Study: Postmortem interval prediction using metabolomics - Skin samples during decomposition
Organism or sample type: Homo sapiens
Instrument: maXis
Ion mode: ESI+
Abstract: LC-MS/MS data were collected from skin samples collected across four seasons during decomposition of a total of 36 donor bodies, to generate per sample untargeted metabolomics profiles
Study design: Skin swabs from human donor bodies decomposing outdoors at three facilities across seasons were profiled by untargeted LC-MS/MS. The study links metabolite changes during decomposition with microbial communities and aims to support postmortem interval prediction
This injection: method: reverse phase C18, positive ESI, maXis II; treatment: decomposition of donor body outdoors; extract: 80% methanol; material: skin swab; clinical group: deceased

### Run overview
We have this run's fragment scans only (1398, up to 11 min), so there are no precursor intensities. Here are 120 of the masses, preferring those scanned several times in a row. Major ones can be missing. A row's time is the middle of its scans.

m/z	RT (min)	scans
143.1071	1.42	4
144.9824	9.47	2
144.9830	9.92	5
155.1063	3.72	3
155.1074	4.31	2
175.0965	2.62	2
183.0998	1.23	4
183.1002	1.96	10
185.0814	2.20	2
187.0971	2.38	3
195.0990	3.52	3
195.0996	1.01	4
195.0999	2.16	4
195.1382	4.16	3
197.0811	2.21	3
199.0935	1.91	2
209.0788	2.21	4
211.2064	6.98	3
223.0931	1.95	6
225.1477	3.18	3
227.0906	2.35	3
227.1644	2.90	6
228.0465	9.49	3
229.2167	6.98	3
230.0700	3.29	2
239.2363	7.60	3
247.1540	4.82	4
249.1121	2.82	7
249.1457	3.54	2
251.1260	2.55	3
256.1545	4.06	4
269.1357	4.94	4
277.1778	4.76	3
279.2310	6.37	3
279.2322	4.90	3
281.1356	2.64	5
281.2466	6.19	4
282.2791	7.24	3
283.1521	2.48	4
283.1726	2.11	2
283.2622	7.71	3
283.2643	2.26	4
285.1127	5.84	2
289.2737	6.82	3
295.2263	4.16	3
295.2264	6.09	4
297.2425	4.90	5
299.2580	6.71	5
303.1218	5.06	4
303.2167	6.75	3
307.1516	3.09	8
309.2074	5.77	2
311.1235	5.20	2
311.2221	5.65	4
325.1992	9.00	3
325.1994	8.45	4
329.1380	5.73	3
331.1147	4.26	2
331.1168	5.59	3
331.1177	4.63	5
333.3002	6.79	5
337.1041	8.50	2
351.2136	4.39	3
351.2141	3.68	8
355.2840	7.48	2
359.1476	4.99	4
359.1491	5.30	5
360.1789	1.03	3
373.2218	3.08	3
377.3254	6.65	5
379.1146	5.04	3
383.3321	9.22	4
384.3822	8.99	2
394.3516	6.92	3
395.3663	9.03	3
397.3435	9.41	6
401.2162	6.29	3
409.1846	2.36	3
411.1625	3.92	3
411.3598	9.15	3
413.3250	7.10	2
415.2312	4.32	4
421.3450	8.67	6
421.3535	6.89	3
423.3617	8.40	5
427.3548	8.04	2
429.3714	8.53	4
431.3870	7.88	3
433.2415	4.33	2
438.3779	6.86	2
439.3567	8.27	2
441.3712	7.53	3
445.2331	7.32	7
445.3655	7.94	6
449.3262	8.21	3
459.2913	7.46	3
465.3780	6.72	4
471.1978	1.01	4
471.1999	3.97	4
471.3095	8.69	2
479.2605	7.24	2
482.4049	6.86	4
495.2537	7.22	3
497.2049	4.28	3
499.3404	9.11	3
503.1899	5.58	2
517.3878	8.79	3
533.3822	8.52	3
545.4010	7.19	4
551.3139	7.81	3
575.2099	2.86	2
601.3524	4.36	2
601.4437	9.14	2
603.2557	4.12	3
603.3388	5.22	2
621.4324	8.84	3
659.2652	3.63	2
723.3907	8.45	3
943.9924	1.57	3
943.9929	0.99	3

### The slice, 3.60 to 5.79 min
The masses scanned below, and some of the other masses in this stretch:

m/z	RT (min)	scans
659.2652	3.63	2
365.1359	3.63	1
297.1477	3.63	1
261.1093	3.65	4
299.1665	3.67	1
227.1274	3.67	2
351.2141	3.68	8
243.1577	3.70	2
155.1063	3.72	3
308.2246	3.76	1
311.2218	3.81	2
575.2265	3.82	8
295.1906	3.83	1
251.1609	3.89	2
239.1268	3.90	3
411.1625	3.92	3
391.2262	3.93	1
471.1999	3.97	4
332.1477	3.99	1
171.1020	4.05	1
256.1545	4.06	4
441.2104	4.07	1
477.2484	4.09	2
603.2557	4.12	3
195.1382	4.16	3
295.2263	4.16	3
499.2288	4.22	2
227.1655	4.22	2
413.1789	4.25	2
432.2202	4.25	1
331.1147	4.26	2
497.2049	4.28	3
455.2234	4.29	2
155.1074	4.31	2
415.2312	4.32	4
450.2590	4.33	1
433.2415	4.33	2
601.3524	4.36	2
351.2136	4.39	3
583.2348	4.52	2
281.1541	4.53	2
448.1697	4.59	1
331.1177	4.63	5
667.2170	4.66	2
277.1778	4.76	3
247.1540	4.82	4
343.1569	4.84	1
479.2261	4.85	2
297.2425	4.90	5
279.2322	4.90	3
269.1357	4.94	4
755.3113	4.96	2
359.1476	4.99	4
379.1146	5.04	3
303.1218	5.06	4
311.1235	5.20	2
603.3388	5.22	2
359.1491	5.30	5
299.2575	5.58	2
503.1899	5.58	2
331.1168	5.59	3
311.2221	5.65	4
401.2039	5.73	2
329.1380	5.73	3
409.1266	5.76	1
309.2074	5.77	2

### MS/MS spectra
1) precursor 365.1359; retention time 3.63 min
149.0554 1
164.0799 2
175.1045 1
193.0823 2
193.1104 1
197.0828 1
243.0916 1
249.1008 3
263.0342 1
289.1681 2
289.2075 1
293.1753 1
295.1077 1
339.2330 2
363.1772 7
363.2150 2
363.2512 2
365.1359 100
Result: Ion formula C20H22NaO5+; adduct and structure open. Another ion of the same compound would help confirm this.

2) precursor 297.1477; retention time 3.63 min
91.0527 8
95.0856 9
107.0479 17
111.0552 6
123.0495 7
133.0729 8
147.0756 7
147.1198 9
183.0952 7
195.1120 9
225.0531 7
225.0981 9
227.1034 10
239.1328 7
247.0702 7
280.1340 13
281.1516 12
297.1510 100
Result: Ion formula C19H21O3+; adduct and structure open. A better scan would help confirm this.

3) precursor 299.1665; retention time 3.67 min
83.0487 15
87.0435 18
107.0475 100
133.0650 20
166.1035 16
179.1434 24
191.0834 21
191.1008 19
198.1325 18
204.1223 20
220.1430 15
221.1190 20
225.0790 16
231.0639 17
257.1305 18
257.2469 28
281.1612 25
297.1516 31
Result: Ion formula probably C19H23O3+. A better scan would help confirm this. Much of the strong signal is not assigned to this ion.

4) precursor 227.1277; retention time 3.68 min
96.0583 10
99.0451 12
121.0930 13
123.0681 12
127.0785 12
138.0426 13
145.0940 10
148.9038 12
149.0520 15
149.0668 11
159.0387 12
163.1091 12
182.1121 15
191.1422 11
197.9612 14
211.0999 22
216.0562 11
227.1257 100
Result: Ion formula probably C12H19O4+. A better scan would help confirm this. Much of the strong signal is not assigned to this ion.

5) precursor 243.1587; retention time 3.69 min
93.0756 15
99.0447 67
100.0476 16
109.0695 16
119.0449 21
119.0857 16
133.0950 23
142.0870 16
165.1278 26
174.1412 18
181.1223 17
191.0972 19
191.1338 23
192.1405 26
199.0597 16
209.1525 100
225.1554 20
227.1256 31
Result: Ion formula probably C13H23O4+. A better scan would help confirm this. Much of the strong signal is not assigned to this ion.

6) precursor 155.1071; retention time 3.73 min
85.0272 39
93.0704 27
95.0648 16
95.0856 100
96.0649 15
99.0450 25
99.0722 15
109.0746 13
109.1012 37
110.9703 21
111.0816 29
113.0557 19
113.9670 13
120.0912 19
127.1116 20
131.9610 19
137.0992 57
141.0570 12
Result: Losses from the precursor: CO to 127.1116, CH2O2 to 109.1012, C4H8 to 99.0450, C2H4O2 to 95.0856. Small ions: 93.0704 C7H9+. Formula: undetermined. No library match.

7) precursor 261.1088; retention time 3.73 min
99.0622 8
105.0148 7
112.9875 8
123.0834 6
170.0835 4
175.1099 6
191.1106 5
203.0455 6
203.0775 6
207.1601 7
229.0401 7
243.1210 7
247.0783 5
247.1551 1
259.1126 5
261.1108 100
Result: Ion formula probably C13H18NaO4+. Another ion of the same compound would help confirm this.

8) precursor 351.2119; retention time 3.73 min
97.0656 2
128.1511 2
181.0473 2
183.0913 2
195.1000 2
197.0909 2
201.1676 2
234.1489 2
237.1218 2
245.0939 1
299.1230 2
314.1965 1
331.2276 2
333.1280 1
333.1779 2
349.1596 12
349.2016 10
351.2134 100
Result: Ion formula probably C20H31O5+. A better scan would help confirm this.

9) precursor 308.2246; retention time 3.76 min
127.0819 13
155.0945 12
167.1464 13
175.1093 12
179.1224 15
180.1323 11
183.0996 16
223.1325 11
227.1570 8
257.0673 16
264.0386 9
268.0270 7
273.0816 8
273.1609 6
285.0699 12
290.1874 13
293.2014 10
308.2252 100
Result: Ion formula probably C18H30NO3+. A better scan would help confirm this.

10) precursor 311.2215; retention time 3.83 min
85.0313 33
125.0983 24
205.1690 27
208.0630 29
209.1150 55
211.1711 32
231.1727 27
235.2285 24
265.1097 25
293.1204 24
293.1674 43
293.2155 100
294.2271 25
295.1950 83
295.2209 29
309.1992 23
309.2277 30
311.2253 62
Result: Ion formula probably C18H31O4+. A better scan would help confirm this. Much of the strong signal is not assigned to this ion.

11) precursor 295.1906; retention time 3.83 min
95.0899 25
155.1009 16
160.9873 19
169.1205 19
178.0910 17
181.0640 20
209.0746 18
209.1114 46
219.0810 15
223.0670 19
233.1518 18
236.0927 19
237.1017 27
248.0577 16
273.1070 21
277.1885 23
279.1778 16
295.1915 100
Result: Ion formula probably C17H27O4+. A better scan would help confirm this. Much of the strong signal is not assigned to this ion.

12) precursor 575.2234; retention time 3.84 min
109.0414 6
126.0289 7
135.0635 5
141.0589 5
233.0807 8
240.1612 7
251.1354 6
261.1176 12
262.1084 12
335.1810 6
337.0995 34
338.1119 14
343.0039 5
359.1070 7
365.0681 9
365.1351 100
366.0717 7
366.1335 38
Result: Likely formula C31H36O9 ([M+Na]+, ion C31H36NaO9+). A better scan would help confirm this. (p = 0.72).
Fragment ions:
  135.0635: C5H11O4+
  343.0039: C14H8NaO9+
  359.1070: C17H20NaO7+
  365.0681: C20H13O7+

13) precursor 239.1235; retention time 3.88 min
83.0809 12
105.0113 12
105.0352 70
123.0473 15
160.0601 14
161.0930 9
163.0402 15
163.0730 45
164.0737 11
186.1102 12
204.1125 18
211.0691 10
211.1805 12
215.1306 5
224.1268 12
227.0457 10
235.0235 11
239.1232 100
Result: Ion formula probably C11H20NaO4+. Another ion of the same compound would help confirm this.

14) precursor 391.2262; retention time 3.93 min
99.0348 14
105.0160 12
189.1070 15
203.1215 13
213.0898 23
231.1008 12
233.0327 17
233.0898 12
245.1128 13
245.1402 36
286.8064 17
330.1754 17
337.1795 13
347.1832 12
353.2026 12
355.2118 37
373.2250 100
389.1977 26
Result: Ion formula probably C20H33F2O5+. Much of the strong signal is not assigned to this ion.

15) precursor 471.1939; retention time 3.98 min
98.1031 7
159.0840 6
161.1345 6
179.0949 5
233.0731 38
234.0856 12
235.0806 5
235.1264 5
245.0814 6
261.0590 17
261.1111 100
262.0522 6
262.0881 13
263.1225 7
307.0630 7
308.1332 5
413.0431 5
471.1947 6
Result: Likely formula C24H32O8 ([M+Na]+, ion C24H32NaO8+). A better scan would help confirm this. (p = 0.77).
Fragment ions:
  245.0814: C14H13O4+
  471.1947: C24H32NaO8+ (precursor)

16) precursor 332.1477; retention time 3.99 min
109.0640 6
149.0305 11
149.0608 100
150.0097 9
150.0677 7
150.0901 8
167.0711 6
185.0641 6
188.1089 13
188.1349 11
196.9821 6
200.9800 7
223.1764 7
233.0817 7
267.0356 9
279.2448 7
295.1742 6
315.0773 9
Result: Ion formula probably C18H22NO5+. (p = 0.60).
Fragment ions:
  109.0640: C7H9O+
  149.0608: C9H9O2+
  150.0901: C9H12NO+
  167.0711: C9H11O3+
  188.1089: C12H14NO+
  233.0817: C13H13O4+ (loss of C5H9NO)

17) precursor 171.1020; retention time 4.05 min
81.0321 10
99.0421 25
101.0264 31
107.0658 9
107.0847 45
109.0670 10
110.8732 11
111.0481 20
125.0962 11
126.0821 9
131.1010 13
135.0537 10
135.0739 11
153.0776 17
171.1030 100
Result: Ion formula C9H15O3+; adduct and structure open. A better scan would help confirm this.

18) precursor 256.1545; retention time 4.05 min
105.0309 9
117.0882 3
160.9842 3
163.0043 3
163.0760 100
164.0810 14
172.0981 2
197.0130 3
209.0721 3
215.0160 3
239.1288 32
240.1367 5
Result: Likely formula C13H18O4 ([M+NH4]+, ion C13H22NO4+). (p = 0.90). Class: Benzene and substituted derivatives. A better scan would help confirm this.
Fragment ions:
  163.0760: C10H11O2+
  239.1288: C13H19O4+ (loss of NH3)

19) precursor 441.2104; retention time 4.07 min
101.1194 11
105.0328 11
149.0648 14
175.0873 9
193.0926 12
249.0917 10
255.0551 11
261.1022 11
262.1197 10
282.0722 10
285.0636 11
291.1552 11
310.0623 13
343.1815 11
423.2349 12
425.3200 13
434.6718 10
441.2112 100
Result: Ion formula probably C20H34NaO9+. Another ion of the same compound would help confirm this.

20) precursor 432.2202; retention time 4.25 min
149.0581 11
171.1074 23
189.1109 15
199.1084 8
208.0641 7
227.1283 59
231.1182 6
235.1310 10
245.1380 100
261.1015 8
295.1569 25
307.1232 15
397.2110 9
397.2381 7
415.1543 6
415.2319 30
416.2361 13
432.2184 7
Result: Ion formula probably C20H34NO9+. Another ion of the same compound would help confirm this. (p = 0.67).
Fragment ions:
  149.0581: C9H9O2+
  189.1109: C9H17O4+
  227.1283: C12H19O4+
  231.1182: C18H15+
  235.1310: C14H19O3+
  245.1380: C12H21O5+
  432.2184: C20H34NO9+ (precursor)

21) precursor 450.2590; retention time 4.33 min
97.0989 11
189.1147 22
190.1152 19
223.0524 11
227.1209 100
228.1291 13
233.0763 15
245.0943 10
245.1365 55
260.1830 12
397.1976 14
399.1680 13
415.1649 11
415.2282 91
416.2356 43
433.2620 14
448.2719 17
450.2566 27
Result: Ion formula probably C23H41KNO5+. Another ion of the same compound would help confirm this. (p = 0.61).
Fragment ions:
  227.1209: C14H20K+
  233.0763: C8H18KO5+
  245.1365: C12H21O5+
  260.1830: C13H26NO4+
  415.2282: C23H36KO4+ (loss of H2O + NH3)
  450.2566: C23H41KNO5+ (precursor)

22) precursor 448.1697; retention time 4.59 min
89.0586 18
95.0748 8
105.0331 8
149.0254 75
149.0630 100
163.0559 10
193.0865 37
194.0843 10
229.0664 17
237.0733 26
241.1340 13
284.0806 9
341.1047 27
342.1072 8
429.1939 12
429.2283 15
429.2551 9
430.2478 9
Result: Ion formula probably C23H27O9+. What was isolated is the M+1 isotope of that ion.

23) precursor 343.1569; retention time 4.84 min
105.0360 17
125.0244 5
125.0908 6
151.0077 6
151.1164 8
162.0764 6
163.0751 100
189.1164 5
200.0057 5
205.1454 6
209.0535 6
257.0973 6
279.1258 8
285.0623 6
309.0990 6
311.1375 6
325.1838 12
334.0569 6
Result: [M+H]+ of C20H22O5; a weak lead is Di(propylene glycol) dibenzoate, CC(COCC(C)OC(=O)c1ccccc1)OC(=O)c1ccccc1 or something close to it. A better scan would help confirm this. (p = 0.70).
Fragment ions:
  125.0244: C6H5O3+
  163.0751: C10H11O2+
  257.0973: C19H13O+
  279.1258: C15H19O5+ (loss of C5H4)
Ranked candidates for C20H22O5 [M+H]+:
  47% Di(propylene glycol) dibenzoate, CC(COCC(C)OC(=O)c1ccccc1)OC(=O)c1ccccc1
  7% 3-(3-benzoyloxypropoxy)propyl benzoate, O=C(OCCCOCCCOC(=O)c1ccccc1)c1ccccc1
  6% 2-(2-benzoyloxypropoxy)propyl benzoate, CC(COC(=O)c1ccccc1)OCC(C)OC(=O)c1ccccc1
  40% none of these

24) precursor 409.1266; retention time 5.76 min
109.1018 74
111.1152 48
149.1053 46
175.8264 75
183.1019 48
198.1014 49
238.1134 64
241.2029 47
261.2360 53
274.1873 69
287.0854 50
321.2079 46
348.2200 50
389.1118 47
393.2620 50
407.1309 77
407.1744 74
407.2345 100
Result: Small ions: 111.1152 C8H15+, 109.1018 C8H13+. Formula: undetermined. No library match.

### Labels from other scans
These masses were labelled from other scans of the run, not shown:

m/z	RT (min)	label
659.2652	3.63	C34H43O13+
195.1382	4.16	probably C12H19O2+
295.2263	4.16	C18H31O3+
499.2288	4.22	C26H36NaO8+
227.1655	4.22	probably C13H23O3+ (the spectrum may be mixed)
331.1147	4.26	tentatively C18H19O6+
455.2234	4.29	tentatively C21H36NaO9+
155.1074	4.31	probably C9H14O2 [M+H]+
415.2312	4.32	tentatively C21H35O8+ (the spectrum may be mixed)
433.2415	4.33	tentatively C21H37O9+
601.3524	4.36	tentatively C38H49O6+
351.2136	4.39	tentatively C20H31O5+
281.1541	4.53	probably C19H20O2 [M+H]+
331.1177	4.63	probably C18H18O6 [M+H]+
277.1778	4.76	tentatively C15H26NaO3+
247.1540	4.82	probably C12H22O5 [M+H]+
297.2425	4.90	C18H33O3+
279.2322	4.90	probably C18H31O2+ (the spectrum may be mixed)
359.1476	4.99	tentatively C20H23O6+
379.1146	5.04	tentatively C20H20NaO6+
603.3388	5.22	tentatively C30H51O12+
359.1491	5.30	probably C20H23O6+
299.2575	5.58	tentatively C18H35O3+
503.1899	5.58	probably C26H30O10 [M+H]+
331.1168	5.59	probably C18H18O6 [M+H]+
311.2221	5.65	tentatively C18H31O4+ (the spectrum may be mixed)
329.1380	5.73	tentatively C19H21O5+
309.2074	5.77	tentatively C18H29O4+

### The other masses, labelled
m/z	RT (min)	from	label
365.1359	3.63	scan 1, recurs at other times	probably C20H22NaO5+ (perhaps background, or a peak's tail)
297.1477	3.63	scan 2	probably C19H21O3+
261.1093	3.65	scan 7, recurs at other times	tentatively C13H18NaO4+ (perhaps background, or a peak's tail)
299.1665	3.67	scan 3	tentatively C19H23O3+ (the spectrum may be mixed)
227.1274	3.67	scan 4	tentatively C12H19O4+ (the spectrum may be mixed)
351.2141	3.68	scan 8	tentatively C20H31O5+
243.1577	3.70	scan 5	tentatively C13H23O4+ (the spectrum may be mixed)
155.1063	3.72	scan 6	unlabelled
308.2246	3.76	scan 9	tentatively C18H30NO3+
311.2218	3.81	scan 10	tentatively C18H31O4+ (the spectrum may be mixed)
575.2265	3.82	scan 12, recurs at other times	probably C31H36O9 [M+Na]+ (perhaps background, or a peak's tail)
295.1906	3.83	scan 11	tentatively C17H27O4+ (the spectrum may be mixed)
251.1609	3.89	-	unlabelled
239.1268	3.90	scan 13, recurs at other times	tentatively C11H20NaO4+ (perhaps background, or a peak's tail)
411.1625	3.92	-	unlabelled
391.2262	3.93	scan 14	tentatively C20H33F2O5+ (the spectrum may be mixed)
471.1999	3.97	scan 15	probably C24H32O8 [M+Na]+
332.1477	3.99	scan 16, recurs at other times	tentatively C18H22NO5+ (perhaps background, or a peak's tail)
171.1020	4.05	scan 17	probably C9H15O3+
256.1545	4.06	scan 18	probably C13H18O4 [M+NH4]+
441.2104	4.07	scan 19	tentatively C20H34NaO9+
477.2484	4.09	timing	probably [2M+H]+ of the molecule that gives 256.1545 (C13H18O4)
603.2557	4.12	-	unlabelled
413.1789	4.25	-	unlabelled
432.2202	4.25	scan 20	tentatively C20H34NO9+
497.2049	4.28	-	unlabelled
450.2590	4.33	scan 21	tentatively C23H41KNO5+
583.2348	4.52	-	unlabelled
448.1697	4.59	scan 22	perhaps an isotope peak of C23H27O9+
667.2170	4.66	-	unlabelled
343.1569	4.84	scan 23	tentatively Di(propylene glycol) dibenzoate or an isomer, C20H22O5 [M+H]+, usually a lab contaminant
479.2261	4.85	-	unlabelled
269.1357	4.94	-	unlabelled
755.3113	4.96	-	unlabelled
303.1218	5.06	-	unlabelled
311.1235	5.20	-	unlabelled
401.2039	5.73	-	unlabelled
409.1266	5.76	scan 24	unlabelled

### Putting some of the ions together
- At 4.06 min, 2 masses probably come from one molecule, C13H18O4: 256.1545 [M+NH4]+ and 477.2484 [2M+H]+.